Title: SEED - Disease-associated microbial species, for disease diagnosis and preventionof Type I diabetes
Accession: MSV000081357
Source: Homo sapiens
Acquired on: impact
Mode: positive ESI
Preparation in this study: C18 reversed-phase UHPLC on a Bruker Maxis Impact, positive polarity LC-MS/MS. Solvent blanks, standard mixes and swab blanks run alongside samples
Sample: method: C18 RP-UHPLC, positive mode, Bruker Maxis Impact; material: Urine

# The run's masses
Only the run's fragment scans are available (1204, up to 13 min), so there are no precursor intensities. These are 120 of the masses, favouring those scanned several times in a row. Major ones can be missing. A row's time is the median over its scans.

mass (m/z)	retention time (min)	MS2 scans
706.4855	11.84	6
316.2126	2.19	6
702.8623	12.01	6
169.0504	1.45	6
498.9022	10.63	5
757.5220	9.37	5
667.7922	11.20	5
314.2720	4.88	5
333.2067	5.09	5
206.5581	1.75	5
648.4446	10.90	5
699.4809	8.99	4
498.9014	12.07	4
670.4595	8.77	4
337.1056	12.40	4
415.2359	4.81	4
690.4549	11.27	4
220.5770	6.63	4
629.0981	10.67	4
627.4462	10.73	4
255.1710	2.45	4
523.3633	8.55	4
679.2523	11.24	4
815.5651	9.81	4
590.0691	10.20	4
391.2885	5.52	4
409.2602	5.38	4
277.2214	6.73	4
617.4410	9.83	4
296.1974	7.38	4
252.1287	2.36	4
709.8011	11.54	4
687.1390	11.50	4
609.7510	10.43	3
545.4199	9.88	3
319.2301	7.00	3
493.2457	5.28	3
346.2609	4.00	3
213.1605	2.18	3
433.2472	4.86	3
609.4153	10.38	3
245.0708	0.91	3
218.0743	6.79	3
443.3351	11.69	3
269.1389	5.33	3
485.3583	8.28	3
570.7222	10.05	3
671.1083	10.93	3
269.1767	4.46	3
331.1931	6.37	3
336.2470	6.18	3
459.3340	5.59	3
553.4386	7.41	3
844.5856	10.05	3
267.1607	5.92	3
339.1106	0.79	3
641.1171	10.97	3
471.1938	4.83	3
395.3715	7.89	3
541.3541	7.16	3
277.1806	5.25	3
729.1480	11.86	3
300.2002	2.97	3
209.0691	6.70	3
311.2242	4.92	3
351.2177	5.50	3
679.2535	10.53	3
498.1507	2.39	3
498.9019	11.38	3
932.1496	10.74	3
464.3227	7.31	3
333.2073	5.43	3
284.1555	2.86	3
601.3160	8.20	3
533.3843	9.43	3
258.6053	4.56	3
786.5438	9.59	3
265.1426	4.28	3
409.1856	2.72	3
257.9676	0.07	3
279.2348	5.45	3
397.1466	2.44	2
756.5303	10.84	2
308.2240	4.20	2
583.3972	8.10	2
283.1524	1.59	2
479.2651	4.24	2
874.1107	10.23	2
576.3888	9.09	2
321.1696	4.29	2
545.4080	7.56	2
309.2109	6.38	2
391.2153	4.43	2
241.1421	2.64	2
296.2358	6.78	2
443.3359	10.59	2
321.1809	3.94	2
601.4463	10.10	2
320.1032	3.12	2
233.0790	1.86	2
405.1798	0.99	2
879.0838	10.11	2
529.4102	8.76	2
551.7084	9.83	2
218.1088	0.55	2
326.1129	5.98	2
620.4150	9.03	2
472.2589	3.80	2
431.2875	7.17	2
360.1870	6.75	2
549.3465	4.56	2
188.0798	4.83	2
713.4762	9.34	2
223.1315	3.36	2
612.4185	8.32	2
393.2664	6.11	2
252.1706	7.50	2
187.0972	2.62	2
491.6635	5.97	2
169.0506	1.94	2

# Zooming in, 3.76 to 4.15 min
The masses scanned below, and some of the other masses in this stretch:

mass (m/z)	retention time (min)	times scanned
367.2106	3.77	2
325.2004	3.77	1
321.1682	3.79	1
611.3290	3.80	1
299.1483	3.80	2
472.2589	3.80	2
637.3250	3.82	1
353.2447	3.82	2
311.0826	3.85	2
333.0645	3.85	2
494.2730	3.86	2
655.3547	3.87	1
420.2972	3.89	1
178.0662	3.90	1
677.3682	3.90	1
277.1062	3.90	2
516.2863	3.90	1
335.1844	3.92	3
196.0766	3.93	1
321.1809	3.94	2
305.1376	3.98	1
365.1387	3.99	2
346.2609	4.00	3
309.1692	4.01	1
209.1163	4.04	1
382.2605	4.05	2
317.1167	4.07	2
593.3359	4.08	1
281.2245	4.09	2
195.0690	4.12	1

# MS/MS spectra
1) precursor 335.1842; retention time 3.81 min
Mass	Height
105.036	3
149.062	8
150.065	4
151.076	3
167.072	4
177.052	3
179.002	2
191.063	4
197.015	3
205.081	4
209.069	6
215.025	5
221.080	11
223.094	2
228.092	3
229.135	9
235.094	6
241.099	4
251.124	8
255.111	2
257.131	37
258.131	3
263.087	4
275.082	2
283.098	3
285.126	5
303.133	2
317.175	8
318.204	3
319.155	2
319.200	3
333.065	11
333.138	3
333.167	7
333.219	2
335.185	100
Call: Ion formula probably C17H28NaO5+. This spectrum alone may not be enough to confirm it.

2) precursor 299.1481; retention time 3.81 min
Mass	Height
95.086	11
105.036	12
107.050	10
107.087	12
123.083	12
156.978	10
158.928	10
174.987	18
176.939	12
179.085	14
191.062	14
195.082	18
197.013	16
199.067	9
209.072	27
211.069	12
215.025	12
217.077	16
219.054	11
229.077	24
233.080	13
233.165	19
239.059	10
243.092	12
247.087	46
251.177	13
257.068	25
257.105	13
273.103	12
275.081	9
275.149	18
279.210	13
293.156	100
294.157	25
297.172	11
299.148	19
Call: Low-mass fragments fit 107.087 C8H11+, 95.086 C7H11+. No formula scored well. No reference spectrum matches.

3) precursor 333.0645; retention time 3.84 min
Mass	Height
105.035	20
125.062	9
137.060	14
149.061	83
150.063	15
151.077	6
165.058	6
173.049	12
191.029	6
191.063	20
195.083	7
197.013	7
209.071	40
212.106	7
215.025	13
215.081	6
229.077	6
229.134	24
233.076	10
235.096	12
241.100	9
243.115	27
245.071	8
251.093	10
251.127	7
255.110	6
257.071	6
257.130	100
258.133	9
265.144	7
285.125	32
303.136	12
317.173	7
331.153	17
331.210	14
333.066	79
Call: Ion formula probably C12H14N4NaO4S+. This scan alone may not settle the call.

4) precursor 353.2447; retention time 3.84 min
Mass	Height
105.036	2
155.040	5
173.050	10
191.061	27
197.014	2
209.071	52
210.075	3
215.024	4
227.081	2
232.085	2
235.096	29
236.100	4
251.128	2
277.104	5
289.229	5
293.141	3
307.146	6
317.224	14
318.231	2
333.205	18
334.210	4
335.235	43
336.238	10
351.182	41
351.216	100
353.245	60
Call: Ion formula probably C19H33N2O4+. This scan alone may not settle the call. Much of the strong signal is not assigned to this ion.

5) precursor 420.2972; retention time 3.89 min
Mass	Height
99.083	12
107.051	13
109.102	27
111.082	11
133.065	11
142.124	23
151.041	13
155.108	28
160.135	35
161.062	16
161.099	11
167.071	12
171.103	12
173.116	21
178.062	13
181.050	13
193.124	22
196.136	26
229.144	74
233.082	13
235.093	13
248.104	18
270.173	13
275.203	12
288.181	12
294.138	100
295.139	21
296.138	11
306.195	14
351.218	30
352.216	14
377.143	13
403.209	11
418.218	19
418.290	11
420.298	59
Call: Low-mass fragments fit 109.102 C8H13+. No formula scored well. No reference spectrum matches.

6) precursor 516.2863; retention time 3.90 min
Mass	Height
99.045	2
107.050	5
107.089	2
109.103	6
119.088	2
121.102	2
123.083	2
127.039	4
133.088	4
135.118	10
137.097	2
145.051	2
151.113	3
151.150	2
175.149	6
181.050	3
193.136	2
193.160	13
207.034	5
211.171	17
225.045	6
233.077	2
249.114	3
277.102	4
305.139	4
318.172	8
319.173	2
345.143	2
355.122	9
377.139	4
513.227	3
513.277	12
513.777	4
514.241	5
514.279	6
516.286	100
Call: Low-mass fragments fit 151.150 C11H19+, 135.118 C10H15+, 121.102 C9H13+, 109.103 C8H13+. No formula scored well. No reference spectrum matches.

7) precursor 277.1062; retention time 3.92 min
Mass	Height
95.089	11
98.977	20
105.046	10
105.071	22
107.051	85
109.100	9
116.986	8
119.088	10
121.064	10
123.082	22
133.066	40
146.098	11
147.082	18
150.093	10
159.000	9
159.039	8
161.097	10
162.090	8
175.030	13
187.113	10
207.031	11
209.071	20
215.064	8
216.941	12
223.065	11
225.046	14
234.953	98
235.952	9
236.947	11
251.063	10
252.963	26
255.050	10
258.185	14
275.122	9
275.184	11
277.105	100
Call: Reads as inorganic or metal-containing ion. This scan alone may not settle the call.

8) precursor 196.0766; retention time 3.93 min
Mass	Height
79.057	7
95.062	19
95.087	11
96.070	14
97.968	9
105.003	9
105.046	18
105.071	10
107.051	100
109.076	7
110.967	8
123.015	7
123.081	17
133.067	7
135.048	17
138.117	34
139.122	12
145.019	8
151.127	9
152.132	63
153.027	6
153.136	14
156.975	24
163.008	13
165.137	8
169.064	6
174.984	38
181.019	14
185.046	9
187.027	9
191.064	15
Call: No formula scored well. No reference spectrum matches.

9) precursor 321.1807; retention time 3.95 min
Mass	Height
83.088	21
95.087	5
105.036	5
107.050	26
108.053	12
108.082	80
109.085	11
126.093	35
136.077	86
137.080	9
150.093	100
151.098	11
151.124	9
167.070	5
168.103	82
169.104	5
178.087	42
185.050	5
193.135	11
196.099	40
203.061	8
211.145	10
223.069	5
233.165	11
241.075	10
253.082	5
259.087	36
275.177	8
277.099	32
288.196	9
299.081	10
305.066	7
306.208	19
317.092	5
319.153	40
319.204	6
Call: Ion C17H25N2O4+, likely [M+H]+ of C17H24N2O4; structure open.
Peak formulas, by exact mass: m/z 275.177 C16H23N2O2+ loss of CH2O2 | m/z 233.165 C14H21N2O+ loss of C3H4O3 | m/z 223.069 C10H11N2O4+ loss of C7H14 | m/z 211.145 C11H19N2O2+ loss of C6H6O2 | m/z 196.099 C10H14NO3+ loss of C7H11NO | m/z 193.135 C11H17N2O+ loss of C6H8O3 | m/z 178.087 C10H12NO2+ loss of C7H13NO2 | m/z 168.103 C9H14NO2+ loss of C8H11NO2 | m/z 167.070 C9H11O3+ loss of C8H14N2O | m/z 151.124 C9H15N2+ loss of C8H10O4 | m/z 150.093 C9H12NO+ loss of C8H13NO3 | m/z 136.077 C8H10NO+ loss of C9H15NO3 | m/z 126.093 C7H12NO+ loss of C10H13NO3 | m/z 108.082 C7H10N+ | m/z 107.050 C7H7O+ | m/z 95.087 C7H11+

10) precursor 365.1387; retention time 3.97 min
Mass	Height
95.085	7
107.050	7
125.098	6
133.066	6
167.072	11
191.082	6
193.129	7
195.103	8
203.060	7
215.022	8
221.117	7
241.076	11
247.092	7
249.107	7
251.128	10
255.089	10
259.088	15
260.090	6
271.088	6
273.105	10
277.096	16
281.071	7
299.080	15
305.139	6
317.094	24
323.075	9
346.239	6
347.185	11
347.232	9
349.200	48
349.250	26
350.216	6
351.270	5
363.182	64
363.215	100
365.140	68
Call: Composition C20H22NaO5+; not identified further. This ion alone may not settle the call.

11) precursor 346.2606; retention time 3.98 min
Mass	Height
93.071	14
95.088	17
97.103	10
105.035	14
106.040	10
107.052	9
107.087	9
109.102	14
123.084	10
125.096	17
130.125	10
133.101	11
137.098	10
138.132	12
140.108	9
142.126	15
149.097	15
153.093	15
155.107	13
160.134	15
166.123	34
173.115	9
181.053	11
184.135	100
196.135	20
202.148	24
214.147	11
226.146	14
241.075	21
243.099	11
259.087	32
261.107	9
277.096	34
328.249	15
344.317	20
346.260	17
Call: Ion C18H36NO5+, likely [M+H]+ of C18H35NO5; structure open. This scan alone may not settle the call.
Peak formulas, by exact mass: m/z 346.260 precursor | m/z 328.249 C18H34NO4+ loss of H2O | m/z 184.135 C10H18NO2+ loss of C8H18O3 | m/z 173.115 C9H17O3+ loss of C9H19NO2 | m/z 166.123 C10H16NO+ | m/z 160.134 C8H18NO2+ loss of C10H18O3 | m/z 155.107 C9H15O2+ loss of C9H21NO3 | m/z 153.093 C9H13O2+ | m/z 149.097 C10H13O+ | m/z 140.108 C8H14NO+ | m/z 137.098 C9H13O+ | m/z 133.101 C10H13+ | m/z 125.096 C8H13O+ | m/z 109.102 C8H13+ | m/z 107.087 C8H11+ | m/z 105.035 C7H5O+ | m/z 97.103 C7H13+ | m/z 95.088 C7H11+ | m/z 93.071 C7H9+

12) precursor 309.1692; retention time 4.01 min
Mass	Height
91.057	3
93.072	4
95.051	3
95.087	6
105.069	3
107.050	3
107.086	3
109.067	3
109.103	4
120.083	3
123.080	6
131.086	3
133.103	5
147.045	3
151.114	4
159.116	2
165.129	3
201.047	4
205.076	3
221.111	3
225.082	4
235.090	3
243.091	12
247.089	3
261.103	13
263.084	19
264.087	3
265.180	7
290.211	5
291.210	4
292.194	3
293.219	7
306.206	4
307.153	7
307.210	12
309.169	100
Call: Mass differences fit CO2 to 265.180. Low-mass fragments fit 151.114 C10H15O+, 109.103 C8H13+, 95.087 C7H11+, 93.072 C7H9+. No formula scored well. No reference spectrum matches.

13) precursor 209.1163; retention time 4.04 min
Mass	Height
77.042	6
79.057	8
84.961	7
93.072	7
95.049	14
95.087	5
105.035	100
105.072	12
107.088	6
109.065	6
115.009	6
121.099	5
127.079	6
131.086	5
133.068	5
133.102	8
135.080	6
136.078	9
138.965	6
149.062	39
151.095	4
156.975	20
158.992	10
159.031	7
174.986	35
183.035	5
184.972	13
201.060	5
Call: Ion C12H17O3+, likely [M+H]+ of C12H16O3; structure open. Much of the strong signal is not assigned to this ion.

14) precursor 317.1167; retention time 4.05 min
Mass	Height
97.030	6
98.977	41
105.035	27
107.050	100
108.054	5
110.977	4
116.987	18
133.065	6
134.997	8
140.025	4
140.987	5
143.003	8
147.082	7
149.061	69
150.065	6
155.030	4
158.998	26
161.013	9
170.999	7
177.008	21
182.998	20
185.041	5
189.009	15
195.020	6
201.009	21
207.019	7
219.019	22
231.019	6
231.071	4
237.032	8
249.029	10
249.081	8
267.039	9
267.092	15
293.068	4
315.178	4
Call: Ion C15H22ClO5+, likely [M+H]+ of C15H21ClO5; structure open.
Ranked candidates for C15H21ClO5 [M+H]+: 2-[2-[2-(2-chloroethoxy)ethoxy]ethoxy]ethyl benzoate, O=C(OCCOCCOCCOCCCl)c1ccccc1 (in silico) 0.13 | other 0.87
Peak formulas, by exact mass: m/z 237.032 C12H10ClO3+ | m/z 219.019 C12H8ClO2+ | m/z 201.009 C12H6ClO+ | m/z 149.061 C9H9O2+ loss of C6H13ClO3 | m/z 147.082 C10H11O+ loss of C5H11ClO4 | m/z 133.065 C9H9O+ loss of C6H13ClO4 | m/z 107.050 C7H7O+ | m/z 105.035 C7H5O+ | m/z 97.030 C5H5O2+

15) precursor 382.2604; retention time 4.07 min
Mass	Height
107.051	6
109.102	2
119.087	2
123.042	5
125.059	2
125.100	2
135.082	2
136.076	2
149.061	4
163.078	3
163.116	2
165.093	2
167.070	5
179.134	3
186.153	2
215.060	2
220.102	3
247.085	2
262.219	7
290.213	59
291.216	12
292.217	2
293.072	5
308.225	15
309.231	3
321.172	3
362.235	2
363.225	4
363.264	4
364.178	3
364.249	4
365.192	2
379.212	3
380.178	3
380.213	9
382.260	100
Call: Ion C21H36NO5+, likely [M+H]+ of C21H35NO5; structure open.
Peak formulas, by exact mass: m/z 382.260 precursor | m/z 364.249 C21H34NO4+ loss of H2O | m/z 308.225 C18H30NO3+ loss of C3H6O2 | m/z 290.213 C18H28NO2+ loss of C3H8O3 | m/z 262.219 C17H28NO+ loss of C4H8O4 | m/z 167.070 C9H11O3+ | m/z 149.061 C9H9O2+ | m/z 119.087 C9H11+ | m/z 107.051 C7H7O+

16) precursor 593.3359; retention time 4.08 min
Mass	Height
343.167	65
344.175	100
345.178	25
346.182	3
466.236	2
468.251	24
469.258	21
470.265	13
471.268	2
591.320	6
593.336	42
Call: Ion C33H45N4O6+, likely [M+H]+ of C33H44N4O6; structure open.
Ranked candidates for C33H44N4O6 [M+H]+: CCC1=C(C)C(=O)NC1CC1=NC(=Cc2[nH]c(CC3NC(=O)C(CC)C3C)c(C)c2CCC(=O)O)C(CCC(=O)O)=C1C (in silico) 0.12 | CCC=C(C)C(Cc1[nH]c(C=C2N=C(CC3NC(=O)C(C)=C3CC)C(C)=C2CCC(=O)O)c(CCC(=O)O)c1C)NC=O 0.04 | other 0.84
Peak formulas, by exact mass: m/z 593.336 precursor | m/z 469.258 C28H37O6+ loss of C5H8N4 | m/z 344.175 C22H22N3O+

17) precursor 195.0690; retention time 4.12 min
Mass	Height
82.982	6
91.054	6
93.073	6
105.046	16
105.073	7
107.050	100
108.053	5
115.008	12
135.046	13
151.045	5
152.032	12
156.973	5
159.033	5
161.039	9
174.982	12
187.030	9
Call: Candidate ion formulas, none certain: C7H15O4S+ 0.08. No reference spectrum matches.

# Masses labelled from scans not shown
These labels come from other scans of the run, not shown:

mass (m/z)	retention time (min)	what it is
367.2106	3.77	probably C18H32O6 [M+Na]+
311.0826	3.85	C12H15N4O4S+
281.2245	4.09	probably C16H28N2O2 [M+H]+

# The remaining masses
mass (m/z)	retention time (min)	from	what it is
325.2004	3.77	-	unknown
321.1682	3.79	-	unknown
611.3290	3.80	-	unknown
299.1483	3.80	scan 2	unknown
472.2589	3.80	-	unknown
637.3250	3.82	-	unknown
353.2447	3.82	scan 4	tentatively C19H33N2O4+ (the spectrum may be mixed)
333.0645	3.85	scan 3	tentatively C12H14N4NaO4S+
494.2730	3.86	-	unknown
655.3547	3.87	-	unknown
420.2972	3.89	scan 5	unknown
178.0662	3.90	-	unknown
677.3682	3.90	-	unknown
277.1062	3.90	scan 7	probably an inorganic or metal-containing ion
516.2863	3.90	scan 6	unknown
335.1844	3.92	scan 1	tentatively C17H28NaO5+
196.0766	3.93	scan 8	unknown
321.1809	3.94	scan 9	probably C17H24N2O4 [M+H]+
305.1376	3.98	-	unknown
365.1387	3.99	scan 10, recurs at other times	probably C20H22NaO5+ (perhaps background, or a peak's tail)
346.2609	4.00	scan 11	probably C18H35NO5 [M+H]+
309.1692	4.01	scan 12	unknown
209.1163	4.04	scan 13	probably C12H16O3 [M+H]+ (the spectrum may be mixed)
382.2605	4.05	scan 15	probably C21H35NO5 [M+H]+
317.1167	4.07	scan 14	probably C15H21ClO5 [M+H]+
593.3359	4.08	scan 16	probably C33H44N4O6 [M+H]+
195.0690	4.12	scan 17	unknown